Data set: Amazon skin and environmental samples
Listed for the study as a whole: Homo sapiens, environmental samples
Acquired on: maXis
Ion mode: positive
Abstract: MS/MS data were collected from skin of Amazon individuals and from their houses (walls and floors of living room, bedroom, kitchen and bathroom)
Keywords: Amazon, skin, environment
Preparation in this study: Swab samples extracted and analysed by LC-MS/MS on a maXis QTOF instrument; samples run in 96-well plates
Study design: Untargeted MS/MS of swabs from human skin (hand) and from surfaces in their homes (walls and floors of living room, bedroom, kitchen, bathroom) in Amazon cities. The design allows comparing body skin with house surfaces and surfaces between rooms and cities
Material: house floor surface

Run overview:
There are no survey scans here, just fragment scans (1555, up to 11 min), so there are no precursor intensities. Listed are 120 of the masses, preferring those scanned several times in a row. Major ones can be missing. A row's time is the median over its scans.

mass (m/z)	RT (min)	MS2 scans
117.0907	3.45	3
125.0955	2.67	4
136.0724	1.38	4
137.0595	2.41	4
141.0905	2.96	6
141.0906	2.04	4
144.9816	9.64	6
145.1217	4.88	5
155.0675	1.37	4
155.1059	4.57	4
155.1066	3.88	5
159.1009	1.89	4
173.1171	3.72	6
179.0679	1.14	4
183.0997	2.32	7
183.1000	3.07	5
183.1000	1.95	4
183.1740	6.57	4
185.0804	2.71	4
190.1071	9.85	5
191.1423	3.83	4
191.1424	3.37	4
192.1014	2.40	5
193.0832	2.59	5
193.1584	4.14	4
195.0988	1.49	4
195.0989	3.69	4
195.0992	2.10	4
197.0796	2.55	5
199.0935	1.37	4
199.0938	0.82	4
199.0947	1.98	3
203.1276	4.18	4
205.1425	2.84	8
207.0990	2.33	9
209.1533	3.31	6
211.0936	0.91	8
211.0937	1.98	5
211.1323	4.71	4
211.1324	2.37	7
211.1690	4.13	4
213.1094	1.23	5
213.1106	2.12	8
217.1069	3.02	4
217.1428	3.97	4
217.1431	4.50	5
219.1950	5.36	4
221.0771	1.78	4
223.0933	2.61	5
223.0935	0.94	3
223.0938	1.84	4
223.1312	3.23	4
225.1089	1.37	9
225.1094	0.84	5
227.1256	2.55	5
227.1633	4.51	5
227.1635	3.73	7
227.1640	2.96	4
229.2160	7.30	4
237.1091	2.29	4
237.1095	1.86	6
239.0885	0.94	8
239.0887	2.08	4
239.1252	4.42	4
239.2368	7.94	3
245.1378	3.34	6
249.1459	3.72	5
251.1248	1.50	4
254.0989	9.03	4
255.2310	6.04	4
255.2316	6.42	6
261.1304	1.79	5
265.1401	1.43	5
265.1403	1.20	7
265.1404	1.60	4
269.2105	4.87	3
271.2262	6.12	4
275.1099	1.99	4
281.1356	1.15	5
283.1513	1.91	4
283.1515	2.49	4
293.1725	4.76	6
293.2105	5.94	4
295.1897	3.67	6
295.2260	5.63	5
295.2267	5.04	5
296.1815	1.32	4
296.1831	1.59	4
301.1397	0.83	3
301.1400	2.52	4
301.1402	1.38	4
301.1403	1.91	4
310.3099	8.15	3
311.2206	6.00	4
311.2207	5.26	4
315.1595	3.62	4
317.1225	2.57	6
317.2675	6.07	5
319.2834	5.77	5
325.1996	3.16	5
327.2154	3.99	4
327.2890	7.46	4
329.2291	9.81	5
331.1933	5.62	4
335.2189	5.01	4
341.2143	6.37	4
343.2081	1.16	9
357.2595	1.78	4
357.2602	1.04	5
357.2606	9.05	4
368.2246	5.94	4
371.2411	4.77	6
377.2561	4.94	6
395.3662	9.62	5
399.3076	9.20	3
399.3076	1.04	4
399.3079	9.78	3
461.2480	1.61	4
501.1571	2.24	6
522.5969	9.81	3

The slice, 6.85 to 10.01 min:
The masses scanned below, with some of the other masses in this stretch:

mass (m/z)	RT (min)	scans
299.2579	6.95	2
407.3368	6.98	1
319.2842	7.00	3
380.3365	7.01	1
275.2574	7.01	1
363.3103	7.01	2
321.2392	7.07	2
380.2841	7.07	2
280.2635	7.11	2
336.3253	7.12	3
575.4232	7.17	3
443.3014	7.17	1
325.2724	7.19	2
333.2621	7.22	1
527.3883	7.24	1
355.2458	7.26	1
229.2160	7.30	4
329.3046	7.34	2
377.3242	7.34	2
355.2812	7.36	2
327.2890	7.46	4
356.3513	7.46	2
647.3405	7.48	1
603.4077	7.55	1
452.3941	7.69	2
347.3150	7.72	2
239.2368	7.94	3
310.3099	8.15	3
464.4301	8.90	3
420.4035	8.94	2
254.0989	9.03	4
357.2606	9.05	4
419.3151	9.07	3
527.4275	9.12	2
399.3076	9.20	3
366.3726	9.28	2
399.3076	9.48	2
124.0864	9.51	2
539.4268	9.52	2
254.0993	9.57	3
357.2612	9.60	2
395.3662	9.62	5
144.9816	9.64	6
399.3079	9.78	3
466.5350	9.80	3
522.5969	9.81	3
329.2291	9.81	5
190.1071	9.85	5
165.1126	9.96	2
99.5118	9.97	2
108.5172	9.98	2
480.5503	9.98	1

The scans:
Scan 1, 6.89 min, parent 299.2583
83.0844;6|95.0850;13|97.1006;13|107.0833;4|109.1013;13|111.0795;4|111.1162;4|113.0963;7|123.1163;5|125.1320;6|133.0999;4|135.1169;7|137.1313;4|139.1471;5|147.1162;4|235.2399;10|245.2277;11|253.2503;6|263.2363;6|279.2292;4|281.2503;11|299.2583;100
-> Composition C18H35O3+; not identified further. (p = 1.00).
Assigned peaks:
  95.0850 = C7H11+
  97.1006 = C7H13+
  109.1013 = C8H13+
  111.0795 = C7H11O+
  111.1162 = C8H15+
  113.0963 = C7H13O+
  123.1163 = C9H15+
  125.1320 = C9H17+
  135.1169 = C10H15+
  139.1471 = C10H19+
  147.1162 = C11H15+
  245.2277 = C18H29+ (loss of 3 H2O)
  263.2363 = C18H31O+ (loss of 2 H2O)
  299.2583 = precursor

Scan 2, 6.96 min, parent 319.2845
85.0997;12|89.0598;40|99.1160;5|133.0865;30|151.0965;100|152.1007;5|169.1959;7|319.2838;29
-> Level 3: C18H38O4 | [M+H]+ | Triethylene Glycol Monododecyl Ether or isomer | CCCCCCCCCCCCOCCOCCOCCO Chain isomers are possible.
Assigned peaks:
  99.1160 = C7H15+
  151.0965 = C6H15O4+
  319.2838 = precursor

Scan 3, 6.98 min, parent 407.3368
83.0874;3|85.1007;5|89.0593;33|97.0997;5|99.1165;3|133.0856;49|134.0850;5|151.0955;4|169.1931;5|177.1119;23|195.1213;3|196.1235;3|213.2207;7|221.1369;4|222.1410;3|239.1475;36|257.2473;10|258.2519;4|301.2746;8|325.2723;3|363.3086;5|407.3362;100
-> C22H46O6, [M+H]+: Laureth-5 or an isomer (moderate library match). CCCCCCCCCCCCOCCOCCOCCOCCOCCO Chain, branch and double-bond positions are not determined.
Assigned peaks:
  85.1007 = C6H13+
  99.1165 = C7H15+
  151.0955 = C6H15O4+
  239.1475 = C10H23O6+
  407.3362 = precursor

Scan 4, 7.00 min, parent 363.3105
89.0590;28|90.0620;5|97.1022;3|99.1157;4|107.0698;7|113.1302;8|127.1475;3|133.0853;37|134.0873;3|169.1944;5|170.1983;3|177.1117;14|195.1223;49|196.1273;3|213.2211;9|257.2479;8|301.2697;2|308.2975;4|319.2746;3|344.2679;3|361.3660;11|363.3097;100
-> Composition C20H43O5+; not identified further. (p = 1.00).
Assigned peaks:
  97.1022 = C7H13+
  107.0698 = C4H11O3+
  127.1475 = C9H19+
  169.1944 = C12H25+
  195.1223 = C8H19O5+
  213.2211 = C14H29O+
  257.2479 = C16H33O2+
  363.3097 = precursor

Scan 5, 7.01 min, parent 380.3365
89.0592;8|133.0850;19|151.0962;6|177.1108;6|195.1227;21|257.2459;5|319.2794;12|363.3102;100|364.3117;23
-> [M+NH4]+ of C20H42O5; probably 3,6,9,12-Tetraoxatetracosan-1-ol, CCCCCCCCCCCCOCCOCCOCCOCCO or a near isomer. (p = 0.83).
Assigned peaks:
  151.0962 = C6H15O4+
  195.1227 = C8H19O5+
  363.3102 = C20H43O5+ (loss of NH3)

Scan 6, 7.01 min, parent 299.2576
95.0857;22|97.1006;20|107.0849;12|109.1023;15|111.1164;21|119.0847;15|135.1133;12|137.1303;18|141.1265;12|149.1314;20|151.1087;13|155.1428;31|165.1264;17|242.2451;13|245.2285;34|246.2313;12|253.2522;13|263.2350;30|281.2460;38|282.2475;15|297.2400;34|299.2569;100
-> Composition C18H35O3+; not identified further. A better scan would help confirm this.

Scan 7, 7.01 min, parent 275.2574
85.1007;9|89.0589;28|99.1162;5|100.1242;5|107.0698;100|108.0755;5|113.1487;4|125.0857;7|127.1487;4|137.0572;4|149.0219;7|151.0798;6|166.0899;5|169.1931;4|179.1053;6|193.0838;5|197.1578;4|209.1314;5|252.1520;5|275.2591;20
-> Likely formula C16H34O3 ([M+H]+, ion C16H35O3+). A better scan would help confirm this. (p = 0.74).
Assigned peaks:
  85.1007 = C6H13+
  99.1162 = C7H15+
  107.0698 = C4H11O3+
  127.1487 = C9H19+
  275.2591 = precursor
Possible structures for C16H34O3 [M+H]+ (probability):
  2-(2-dodecoxyethoxy)ethanol, CCCCCCCCCCCCOCCOCCO: 0.13
  1-[2-(2,6,8-trimethylnonan-4-yloxy)ethoxy]ethanol, CC(C)CC(C)CC(CC(C)C)OCCOC(C)O: 0.03
  none of these: 0.84

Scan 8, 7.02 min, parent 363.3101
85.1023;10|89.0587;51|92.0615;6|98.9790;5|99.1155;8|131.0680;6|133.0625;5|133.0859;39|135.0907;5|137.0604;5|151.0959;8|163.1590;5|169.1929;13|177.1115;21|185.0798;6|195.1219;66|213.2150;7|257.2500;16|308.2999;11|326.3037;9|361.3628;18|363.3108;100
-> Comes out with scan 5, and the two masses fit one molecule, C20H42O5, as [M+NH4]+ there and [M+H]+ here. That would make the ion C20H43O5+.
Assigned peaks:
  151.0959 = C6H15O4+
  195.1219 = C8H19O5+
  363.3108 = precursor
Possible structures for C20H42O5 [M+H]+ (probability):
  3,6,9,12-Tetraoxatetracosan-1-ol, CCCCCCCCCCCCOCCOCCOCCOCCO: 0.39
  none of these: 0.61

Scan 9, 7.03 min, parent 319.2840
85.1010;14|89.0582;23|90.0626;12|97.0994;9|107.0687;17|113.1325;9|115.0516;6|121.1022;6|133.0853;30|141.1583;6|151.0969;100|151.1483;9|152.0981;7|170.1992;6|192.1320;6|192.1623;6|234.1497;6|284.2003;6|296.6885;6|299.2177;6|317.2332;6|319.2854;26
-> Likely formula C18H38O4 ([M+H]+, ion C18H39O4+). (p = 0.79). Likely class: Organooxygen compounds.
Assigned peaks:
  85.1010 = C6H13+
  113.1325 = C8H17+
  121.1022 = C9H13+
  151.0969 = C6H15O4+
  151.1483 = C11H19+
  319.2854 = precursor
Possible structures for C18H38O4 [M+H]+ (probability):
  Triethylene Glycol Monododecyl Ether, CCCCCCCCCCCCOCCOCCOCCO: 0.18
  none of these: 0.82

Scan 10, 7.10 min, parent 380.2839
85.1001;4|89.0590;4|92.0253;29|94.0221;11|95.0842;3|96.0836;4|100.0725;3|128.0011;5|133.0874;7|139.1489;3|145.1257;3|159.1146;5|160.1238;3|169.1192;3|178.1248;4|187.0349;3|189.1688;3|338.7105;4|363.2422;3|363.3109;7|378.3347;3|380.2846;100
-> Small ions: 139.1489 C10H19+, 89.0590 C4H9O2+, 85.1001 C6H13+. No confident formula. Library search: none.

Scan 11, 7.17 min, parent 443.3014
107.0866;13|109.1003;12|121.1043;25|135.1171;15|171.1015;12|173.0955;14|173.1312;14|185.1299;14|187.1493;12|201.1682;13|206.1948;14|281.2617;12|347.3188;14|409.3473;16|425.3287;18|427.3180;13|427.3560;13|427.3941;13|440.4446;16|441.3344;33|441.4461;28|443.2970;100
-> Ion formula probably C25H39N4O3+.

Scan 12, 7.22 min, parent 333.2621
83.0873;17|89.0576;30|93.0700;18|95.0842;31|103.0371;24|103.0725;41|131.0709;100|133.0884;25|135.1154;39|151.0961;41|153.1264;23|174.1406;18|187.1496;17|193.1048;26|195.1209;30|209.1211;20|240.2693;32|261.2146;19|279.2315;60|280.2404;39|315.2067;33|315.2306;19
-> Neutral losses: 3 H2O to 279.2315. Small ions: 131.0709 C6H11O3+, 93.0700 C7H9+. No confident formula. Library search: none.

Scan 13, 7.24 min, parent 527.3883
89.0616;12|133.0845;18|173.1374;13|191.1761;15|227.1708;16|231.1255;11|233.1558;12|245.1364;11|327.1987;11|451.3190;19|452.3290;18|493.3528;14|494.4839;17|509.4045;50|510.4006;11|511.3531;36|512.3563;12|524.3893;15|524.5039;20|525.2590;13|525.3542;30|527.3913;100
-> No confident formula. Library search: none.

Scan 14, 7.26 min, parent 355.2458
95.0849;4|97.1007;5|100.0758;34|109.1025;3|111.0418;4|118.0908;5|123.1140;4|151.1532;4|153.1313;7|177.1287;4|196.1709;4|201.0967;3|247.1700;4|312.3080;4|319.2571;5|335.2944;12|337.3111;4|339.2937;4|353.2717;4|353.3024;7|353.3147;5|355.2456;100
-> Small ions: 97.1007 C7H13+, 95.0849 C7H11+. No confident formula. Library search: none.

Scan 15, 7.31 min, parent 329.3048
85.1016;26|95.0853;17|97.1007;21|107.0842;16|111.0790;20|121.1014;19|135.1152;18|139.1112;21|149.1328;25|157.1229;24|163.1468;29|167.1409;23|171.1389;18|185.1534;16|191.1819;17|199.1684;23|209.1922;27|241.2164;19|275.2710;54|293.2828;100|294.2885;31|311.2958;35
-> Likely formula C20H40O3 ([M+H]+, ion C20H41O3+). (p = 0.96).
Assigned peaks:
  85.1016 = C6H13+
  95.0853 = C7H11+
  97.1007 = C7H13+
  121.1014 = C9H13+
  139.1112 = C9H15O+
  149.1328 = C11H17+
  157.1229 = C9H17O2+
  171.1389 = C10H19O2+
  185.1534 = C11H21O2+
  199.1684 = C12H23O2+
  241.2164 = C15H29O2+ (loss of C5H12O)
  293.2828 = C20H37O+ (loss of 2 H2O)
  311.2958 = C20H39O2+ (loss of H2O)

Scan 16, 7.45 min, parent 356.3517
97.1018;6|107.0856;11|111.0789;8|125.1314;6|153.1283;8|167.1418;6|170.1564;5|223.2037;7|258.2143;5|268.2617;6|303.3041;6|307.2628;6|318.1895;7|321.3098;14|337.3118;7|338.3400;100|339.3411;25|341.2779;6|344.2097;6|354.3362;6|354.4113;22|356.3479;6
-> Composition C22H46NO2+; not identified further. (p = 0.99).
Assigned peaks:
  97.1018 = C7H13+
  107.0856 = C8H11+
  125.1314 = C9H17+
  153.1283 = C10H17O+
  303.3041 = C22H39+ (loss of 2 H2O + NH3)
  338.3400 = C22H44NO+ (loss of H2O)

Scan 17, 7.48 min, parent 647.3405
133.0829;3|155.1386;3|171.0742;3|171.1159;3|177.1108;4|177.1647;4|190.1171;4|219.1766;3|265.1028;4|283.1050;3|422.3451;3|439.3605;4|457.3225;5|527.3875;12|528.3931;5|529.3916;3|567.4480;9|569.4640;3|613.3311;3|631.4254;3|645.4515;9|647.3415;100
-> No confident formula. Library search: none.

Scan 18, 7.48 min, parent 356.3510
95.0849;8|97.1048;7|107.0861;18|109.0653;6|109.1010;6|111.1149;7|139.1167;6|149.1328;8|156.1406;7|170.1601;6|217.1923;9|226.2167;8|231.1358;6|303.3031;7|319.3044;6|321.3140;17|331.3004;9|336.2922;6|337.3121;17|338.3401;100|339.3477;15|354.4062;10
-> Composition C22H46NO2+; not identified further. (p = 0.90).
Assigned peaks:
  95.0849 = C7H11+
  107.0861 = C8H11+
  109.0653 = C7H9O+
  109.1010 = C8H13+
  149.1328 = C11H17+
  226.2167 = C14H28NO+
  303.3031 = C22H39+ (loss of 2 H2O + NH3)
  321.3140 = C22H41O+ (loss of H2O + NH3)
  338.3401 = C22H44NO+ (loss of H2O)

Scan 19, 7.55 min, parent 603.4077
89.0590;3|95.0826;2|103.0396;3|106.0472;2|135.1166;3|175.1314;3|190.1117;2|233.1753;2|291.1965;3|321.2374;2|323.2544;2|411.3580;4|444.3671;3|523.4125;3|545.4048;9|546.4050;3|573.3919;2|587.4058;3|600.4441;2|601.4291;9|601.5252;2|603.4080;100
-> Small ions: 135.1166 C10H15+, 103.0396 C4H7O3+, 89.0590 C4H9O2+. Often a marker: 89.0590 (polyethylene glycol unit); isomers are possible. No confident formula. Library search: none.

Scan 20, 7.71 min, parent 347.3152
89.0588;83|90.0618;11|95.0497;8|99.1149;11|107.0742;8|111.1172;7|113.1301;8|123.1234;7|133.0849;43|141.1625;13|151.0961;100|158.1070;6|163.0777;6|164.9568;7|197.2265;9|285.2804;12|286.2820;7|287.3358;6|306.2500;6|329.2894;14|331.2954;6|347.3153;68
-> Likely formula C20H42O4 ([M+H]+, ion C20H43O4+). (p = 0.91).
Assigned peaks:
  95.0497 = C6H7O+
  111.1172 = C8H15+
  151.0961 = C6H15O4+
  197.2265 = C14H29+
  285.2804 = C18H37O2+ (loss of C2H6O2)
  347.3153 = precursor
Possible structures for C20H42O4 [M+H]+ (probability):
  2-[2-(2-tetradecoxyethoxy)ethoxy]ethanol, CCCCCCCCCCCCCCOCCOCCOCCO: 0.59
  none of these: 0.41

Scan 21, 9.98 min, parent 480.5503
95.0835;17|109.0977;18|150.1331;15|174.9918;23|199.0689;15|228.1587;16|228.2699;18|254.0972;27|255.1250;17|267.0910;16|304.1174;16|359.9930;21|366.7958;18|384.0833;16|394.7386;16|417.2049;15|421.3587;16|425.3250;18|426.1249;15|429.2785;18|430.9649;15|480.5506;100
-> Ion formula probably C33H70N+. Much of the strong signal is not assigned to this ion.

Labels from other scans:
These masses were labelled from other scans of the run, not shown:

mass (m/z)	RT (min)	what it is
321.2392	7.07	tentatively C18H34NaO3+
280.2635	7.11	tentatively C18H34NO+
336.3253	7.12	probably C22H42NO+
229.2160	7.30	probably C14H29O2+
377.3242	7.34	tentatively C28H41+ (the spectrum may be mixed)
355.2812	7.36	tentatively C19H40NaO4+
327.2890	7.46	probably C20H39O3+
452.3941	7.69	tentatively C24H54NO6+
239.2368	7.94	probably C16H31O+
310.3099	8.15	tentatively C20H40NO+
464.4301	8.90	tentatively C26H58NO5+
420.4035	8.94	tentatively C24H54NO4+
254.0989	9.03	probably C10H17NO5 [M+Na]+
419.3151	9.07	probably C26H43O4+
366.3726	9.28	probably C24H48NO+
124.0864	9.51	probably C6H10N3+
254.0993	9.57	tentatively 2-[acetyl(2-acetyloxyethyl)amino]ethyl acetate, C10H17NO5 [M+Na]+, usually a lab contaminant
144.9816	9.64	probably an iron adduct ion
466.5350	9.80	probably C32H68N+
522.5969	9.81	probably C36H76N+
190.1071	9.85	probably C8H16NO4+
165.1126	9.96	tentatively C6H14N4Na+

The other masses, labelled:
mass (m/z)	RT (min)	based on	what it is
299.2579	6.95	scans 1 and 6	C18H35O3+
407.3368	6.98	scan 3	tentatively Laureth-5 or an isomer, C22H46O6 [M+H]+, usually a lab contaminant
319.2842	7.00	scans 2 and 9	tentatively Triethylene Glycol Monododecyl Ether or an isomer, C18H38O4 [M+H]+, usually a lab contaminant
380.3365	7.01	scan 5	likely 3,6,9,12-Tetraoxatetracosan-1-ol or an isomer, C20H42O5 [M+NH4]+, usually a lab contaminant
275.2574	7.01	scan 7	probably C16H34O3 [M+H]+
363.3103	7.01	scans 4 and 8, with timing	probably [M+H]+ of the molecule that gives 380.3365 (likely 3,6,9,12-Tetraoxatetracosan-1-ol or an isomer), usually a lab contaminant
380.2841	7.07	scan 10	not assigned
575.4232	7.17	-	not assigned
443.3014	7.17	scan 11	tentatively C25H39N4O3+
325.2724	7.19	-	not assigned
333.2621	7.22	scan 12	not assigned
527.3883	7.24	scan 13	not assigned
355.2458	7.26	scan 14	not assigned
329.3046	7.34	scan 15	probably C20H40O3 [M+H]+
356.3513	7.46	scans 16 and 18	C22H46NO2+
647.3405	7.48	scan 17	not assigned
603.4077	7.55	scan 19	not assigned
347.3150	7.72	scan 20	probably C20H42O4 [M+H]+
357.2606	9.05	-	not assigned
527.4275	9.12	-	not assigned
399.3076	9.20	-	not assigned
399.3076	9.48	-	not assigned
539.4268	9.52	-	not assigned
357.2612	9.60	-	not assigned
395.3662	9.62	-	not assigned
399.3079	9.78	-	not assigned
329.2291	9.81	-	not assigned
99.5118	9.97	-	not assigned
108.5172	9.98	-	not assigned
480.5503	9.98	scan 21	tentatively C33H70N+ (the spectrum may be mixed)

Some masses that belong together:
- At 7.01 min, 2 masses probably come from one molecule, likely 3,6,9,12-Tetraoxatetracosan-1-ol or an isomer (C20H42O5), usually a lab contaminant: 380.3365 [M+NH4]+ and 363.3103 [M+H]+.